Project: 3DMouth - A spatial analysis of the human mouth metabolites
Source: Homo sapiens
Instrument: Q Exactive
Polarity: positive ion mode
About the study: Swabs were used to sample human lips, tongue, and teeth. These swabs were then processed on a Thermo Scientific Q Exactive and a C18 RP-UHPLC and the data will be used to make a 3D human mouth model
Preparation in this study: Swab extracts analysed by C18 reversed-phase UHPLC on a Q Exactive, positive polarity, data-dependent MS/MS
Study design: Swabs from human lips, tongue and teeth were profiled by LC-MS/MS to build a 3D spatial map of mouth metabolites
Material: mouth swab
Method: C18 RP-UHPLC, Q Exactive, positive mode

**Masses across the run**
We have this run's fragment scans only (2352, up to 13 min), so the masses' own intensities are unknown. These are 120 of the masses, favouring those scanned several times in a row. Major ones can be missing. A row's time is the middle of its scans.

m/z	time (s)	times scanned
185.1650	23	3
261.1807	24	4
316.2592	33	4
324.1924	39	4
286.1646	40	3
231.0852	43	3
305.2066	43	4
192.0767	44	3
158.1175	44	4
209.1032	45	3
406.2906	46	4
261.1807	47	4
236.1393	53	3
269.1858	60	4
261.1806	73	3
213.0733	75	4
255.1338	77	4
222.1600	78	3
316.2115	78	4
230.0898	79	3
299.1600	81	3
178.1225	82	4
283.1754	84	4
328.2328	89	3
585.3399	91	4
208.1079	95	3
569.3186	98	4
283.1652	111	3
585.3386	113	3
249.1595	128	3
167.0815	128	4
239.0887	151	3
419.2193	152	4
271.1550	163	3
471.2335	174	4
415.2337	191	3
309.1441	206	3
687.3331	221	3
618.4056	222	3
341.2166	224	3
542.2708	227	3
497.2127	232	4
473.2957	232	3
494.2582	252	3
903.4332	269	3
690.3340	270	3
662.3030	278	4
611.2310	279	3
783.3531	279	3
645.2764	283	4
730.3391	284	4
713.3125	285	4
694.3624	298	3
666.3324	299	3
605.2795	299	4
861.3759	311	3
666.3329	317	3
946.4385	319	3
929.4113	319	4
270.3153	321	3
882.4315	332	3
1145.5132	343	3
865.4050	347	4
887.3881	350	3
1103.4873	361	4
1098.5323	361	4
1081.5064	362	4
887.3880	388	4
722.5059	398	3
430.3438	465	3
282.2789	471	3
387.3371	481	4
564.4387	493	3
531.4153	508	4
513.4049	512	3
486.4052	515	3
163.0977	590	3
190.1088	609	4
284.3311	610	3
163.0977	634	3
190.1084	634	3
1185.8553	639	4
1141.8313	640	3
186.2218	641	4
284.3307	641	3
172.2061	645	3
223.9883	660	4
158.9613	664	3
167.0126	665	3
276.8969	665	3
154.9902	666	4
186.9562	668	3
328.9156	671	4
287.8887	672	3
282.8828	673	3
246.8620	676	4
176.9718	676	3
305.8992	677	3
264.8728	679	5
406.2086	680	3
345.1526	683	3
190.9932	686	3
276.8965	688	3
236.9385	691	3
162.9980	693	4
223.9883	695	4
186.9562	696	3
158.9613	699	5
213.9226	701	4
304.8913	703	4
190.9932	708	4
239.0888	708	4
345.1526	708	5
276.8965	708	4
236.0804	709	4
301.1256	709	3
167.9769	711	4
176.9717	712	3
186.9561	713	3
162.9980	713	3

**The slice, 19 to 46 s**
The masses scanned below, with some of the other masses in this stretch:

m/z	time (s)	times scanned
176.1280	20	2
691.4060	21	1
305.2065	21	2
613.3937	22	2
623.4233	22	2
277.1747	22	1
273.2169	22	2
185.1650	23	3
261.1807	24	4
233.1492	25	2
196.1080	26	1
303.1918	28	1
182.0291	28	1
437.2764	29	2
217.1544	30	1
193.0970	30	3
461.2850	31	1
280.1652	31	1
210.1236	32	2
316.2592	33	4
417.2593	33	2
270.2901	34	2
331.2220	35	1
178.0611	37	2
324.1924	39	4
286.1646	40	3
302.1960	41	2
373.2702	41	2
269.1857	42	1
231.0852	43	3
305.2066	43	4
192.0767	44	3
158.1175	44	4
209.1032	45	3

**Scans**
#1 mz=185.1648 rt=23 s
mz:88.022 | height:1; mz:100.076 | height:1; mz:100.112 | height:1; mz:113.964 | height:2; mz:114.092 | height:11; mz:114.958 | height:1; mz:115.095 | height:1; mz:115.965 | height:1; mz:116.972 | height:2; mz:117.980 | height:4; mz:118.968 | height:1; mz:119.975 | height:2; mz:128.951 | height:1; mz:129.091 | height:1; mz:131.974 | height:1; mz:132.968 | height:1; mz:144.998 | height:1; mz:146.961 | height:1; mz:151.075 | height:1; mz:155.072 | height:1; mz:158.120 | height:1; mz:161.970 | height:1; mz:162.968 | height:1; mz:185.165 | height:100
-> Tentative composition C10H21N2O+.

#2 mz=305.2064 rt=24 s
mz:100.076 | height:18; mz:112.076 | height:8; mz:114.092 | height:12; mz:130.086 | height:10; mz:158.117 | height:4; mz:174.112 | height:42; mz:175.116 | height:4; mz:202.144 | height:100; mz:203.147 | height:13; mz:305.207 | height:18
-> Candidate ion formulas, none certain: C14H29N2O5+ 0.82. If right, neutral C14H28N2O5, [M+H]+. Under C14H29N2O5+: fragments: 202.144 C10H20NO3+, 174.112 C8H16NO3+, 158.117 C8H16NO2+, 130.086 C6H12NO2+, 114.092 C6H12NO+, 112.076 C6H10NO+, 100.076 C5H10NO+.

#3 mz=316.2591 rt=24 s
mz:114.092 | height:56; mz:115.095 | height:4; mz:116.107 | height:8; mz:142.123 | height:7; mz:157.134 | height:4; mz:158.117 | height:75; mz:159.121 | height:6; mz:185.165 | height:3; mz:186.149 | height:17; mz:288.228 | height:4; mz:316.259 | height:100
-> Candidate ion formulas, none certain: C16H34N3O3+ 0.50. If right, neutral C16H33N3O3, [M+H]+. Under C16H34N3O3+: fragments: 288.228 C14H30N3O3+, 186.149 C10H20NO2+, 185.165 C10H21N2O+, 158.117 C8H16NO2+, 157.134 C8H17N2O+, 142.123 C8H16NO+, 116.107 C6H14NO+, 114.092 C6H12NO+.

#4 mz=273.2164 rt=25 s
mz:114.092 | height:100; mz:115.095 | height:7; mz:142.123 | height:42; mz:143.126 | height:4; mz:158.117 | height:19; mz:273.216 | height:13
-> Candidate ion formulas, none certain: C14H29N2O3+ 0.51. If right, neutral C14H28N2O3, [M+H]+. Under C14H29N2O3+: peaks explained: 158.117 C8H16NO2+, 142.123 C8H16NO+, 114.092 C6H12NO+.

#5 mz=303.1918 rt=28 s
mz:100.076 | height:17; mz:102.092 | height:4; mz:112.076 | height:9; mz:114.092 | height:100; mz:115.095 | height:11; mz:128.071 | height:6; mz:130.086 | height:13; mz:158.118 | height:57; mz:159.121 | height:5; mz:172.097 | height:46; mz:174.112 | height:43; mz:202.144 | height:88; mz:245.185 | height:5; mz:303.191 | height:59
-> Candidate ion formulas, none certain: C14H27N2O5+ 0.35.

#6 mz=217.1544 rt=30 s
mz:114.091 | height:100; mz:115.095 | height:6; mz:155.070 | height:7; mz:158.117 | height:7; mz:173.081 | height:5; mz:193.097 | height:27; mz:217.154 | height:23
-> Likely formula C10H20N2O3 ([M+H]+, ion C10H21N2O3+). (p = 0.85). Likely class: Carboxylic acids and derivatives.
Annotated peaks: 114.091 C6H12NO+; 158.117 C8H16NO2+; 217.154 C10H21N2O3+ precursor

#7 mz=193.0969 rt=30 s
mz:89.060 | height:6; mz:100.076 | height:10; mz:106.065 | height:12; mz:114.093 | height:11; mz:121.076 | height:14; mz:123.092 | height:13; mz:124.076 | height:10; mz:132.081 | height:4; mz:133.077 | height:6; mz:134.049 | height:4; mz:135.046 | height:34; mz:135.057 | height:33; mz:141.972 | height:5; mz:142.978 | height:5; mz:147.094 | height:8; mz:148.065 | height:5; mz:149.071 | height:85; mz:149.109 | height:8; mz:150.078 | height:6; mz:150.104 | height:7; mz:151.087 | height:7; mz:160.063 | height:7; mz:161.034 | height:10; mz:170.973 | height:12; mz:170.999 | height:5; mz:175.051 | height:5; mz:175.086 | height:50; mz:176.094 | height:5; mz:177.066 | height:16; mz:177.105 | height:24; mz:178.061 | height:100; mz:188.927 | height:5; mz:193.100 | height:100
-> Likely formula C10H12N2O2 ([M+H]+, ion C10H13N2O2+). (p = 0.85).
Annotated peaks: 100.076 C5H10NO+; 106.065 C7H8N+; 121.076 C7H9N2+; 123.092 C7H11N2+; 124.076 C7H10NO+; 132.081 C9H10N+; 133.077 C8H9N2+; 135.046 C8H7O2+; 135.057 C7H7N2O+; 147.094 C9H11N2+; 149.071 C8H9N2O+; 149.109 C9H13N2+; 151.087 C8H11N2O+; 175.086 C10H11N2O+; 177.066 C9H9N2O2+; 193.100 C10H13N2O2+ precursor

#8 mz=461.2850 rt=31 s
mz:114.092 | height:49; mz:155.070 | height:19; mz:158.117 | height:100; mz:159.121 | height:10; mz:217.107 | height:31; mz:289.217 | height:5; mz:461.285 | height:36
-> Candidate ion formulas, none certain: C22H41N2O8+ 0.25; C26H41N2O3S+ 0.10.

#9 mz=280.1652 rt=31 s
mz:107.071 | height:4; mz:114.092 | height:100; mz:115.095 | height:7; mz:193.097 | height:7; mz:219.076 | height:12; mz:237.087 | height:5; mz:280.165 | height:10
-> Likely formula C14H21N3O3 ([M+H]+, ion C14H22N3O3+). (p = 0.89).
Annotated peaks: 107.071 C4H11O3+; 114.092 C6H12NO+; 193.097 C10H13N2O2+; 280.165 C14H22N3O3+ precursor

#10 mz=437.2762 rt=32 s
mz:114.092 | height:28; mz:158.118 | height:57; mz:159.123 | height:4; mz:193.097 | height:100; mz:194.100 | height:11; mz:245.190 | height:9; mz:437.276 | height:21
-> Tentative composition C22H37N4O5+. (p = 0.61).
Annotated peaks: 114.092 C6H12NO+; 158.118 C8H16NO2+; 193.097 C10H13N2O2+; 245.190 C17H25O+; 437.276 C22H37N4O5+ precursor

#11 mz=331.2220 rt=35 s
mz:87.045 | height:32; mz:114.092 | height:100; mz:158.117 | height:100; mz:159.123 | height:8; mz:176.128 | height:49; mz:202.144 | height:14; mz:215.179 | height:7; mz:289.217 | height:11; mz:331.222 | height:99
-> Low-mass fragments fit 87.045 C4H7O2+. Candidate ion formulas, none certain: C16H31N2O5+ 0.31.

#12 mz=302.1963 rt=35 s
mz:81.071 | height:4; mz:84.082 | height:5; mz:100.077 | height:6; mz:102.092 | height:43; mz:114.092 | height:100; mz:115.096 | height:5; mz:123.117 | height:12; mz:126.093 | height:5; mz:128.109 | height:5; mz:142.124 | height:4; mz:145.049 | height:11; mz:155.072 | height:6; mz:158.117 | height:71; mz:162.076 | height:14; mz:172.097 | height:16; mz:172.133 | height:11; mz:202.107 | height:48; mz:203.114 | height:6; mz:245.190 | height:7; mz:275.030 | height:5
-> Candidate ion formulas, none certain: C15H28NO5+ 0.66. If right, neutral C15H27NO5, [M+H]+. Under C15H28NO5+: fragments: 202.107 C9H16NO4+, 172.133 C9H18NO2+, 172.097 C8H14NO3+, 162.076 C6H12NO4+, 158.117 C8H16NO2+, 145.049 C6H9O4+, 142.124 C8H16NO+, 128.109 C7H14NO+, 126.093 C7H12NO+, 123.117 C9H15+, 114.092 C6H12NO+, 102.092 C5H12NO+, 100.077 C5H10NO+, 84.082 C5H10N+, 81.071 C6H9+.

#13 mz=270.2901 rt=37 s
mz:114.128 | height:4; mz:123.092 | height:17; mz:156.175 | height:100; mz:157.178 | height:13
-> Tentative composition C16H36N3+. (p = 0.61).
Annotated peaks: 114.128 C7H16N+; 156.175 C10H22N+

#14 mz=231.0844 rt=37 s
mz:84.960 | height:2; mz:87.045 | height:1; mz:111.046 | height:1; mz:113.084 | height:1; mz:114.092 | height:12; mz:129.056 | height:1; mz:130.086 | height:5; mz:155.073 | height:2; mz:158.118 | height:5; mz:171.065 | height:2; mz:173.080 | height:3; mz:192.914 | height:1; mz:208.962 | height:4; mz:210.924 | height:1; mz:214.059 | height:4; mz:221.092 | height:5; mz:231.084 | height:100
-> Likely formula C9H12N4O2 ([M+Na]+, ion C9H12N4NaO2+). A better scan would help confirm this. (p = 0.75).
Annotated peaks: 87.045 C4H7O2+; 111.046 C6H7O2+; 114.092 C6H12NO+; 171.065 C7H8N4Na+; 214.059 C9H9N3NaO2+; 231.084 C9H12N4NaO2+ precursor

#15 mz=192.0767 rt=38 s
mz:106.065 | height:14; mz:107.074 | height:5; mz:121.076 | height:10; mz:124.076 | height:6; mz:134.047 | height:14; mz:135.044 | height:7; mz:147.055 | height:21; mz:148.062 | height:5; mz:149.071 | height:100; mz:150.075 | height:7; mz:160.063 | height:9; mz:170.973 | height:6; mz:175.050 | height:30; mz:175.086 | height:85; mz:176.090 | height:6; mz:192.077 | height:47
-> Appears at about the same time as scan 14, and the two masses fit one molecule, C9H12N4O2, as [M+Na]+ there and [M+H-NH3]+ here. That would make the ion C9H10N3O2+.
Annotated peaks: 106.065 C7H8N+; 121.076 C7H9N2+; 124.076 C7H10NO+; 135.044 C8H7O2+; 147.055 C8H7N2O+; 149.071 C8H9N2O+; 175.050 C9H7N2O2+; 192.077 C9H10N3O2+ precursor

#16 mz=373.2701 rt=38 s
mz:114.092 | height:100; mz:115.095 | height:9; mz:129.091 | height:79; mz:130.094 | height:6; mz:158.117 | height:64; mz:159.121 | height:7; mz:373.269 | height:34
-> Candidate ion formulas, none certain: C19H37N2O5+ 0.47.

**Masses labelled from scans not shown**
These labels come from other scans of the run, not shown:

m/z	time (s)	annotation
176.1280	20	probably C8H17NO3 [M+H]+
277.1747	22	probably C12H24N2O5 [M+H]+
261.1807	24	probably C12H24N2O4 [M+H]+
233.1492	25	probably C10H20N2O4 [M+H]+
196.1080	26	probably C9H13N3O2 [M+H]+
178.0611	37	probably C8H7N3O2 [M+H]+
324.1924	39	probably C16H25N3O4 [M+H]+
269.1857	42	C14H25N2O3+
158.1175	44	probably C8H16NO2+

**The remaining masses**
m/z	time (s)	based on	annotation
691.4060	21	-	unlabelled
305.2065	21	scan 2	unlabelled
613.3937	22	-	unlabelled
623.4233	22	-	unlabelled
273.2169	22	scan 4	unlabelled
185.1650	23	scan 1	tentatively C10H21N2O+
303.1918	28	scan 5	unlabelled
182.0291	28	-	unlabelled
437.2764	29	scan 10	tentatively C22H37N4O5+
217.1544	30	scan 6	probably C10H20N2O3 [M+H]+
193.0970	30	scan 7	probably C10H12N2O2 [M+H]+
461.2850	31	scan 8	unlabelled
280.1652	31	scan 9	probably C14H21N3O3 [M+H]+
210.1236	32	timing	probably [M+NH4]+ of the molecule that gives 193.0970 (C10H12N2O2)
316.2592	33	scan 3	unlabelled
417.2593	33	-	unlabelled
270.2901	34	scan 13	tentatively C16H36N3+
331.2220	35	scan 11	unlabelled
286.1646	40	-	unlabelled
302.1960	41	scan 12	unlabelled
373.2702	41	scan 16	unlabelled
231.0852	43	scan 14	probably C9H12N4O2 [M+Na]+
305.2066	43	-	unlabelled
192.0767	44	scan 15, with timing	probably [M+H-NH3]+ of the molecule that gives 231.0852 (C9H12N4O2)
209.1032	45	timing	probably [M+NH4]+ of the molecule that gives 192.0767 (C9H9N3O2)

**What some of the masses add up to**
- At 30 s, 2 masses probably come from one molecule, C10H12N2O2: 193.0970 [M+H]+ and 210.1236 [M+NH4]+.
- At 43 s, 2 masses probably come from one molecule, C9H12N4O2: 231.0852 [M+Na]+ and 192.0767 [M+H-NH3]+.
- At 44 s, 2 masses probably come from one molecule, C9H9N3O2: 192.0767 [M+H]+ and 209.1032 [M+NH4]+.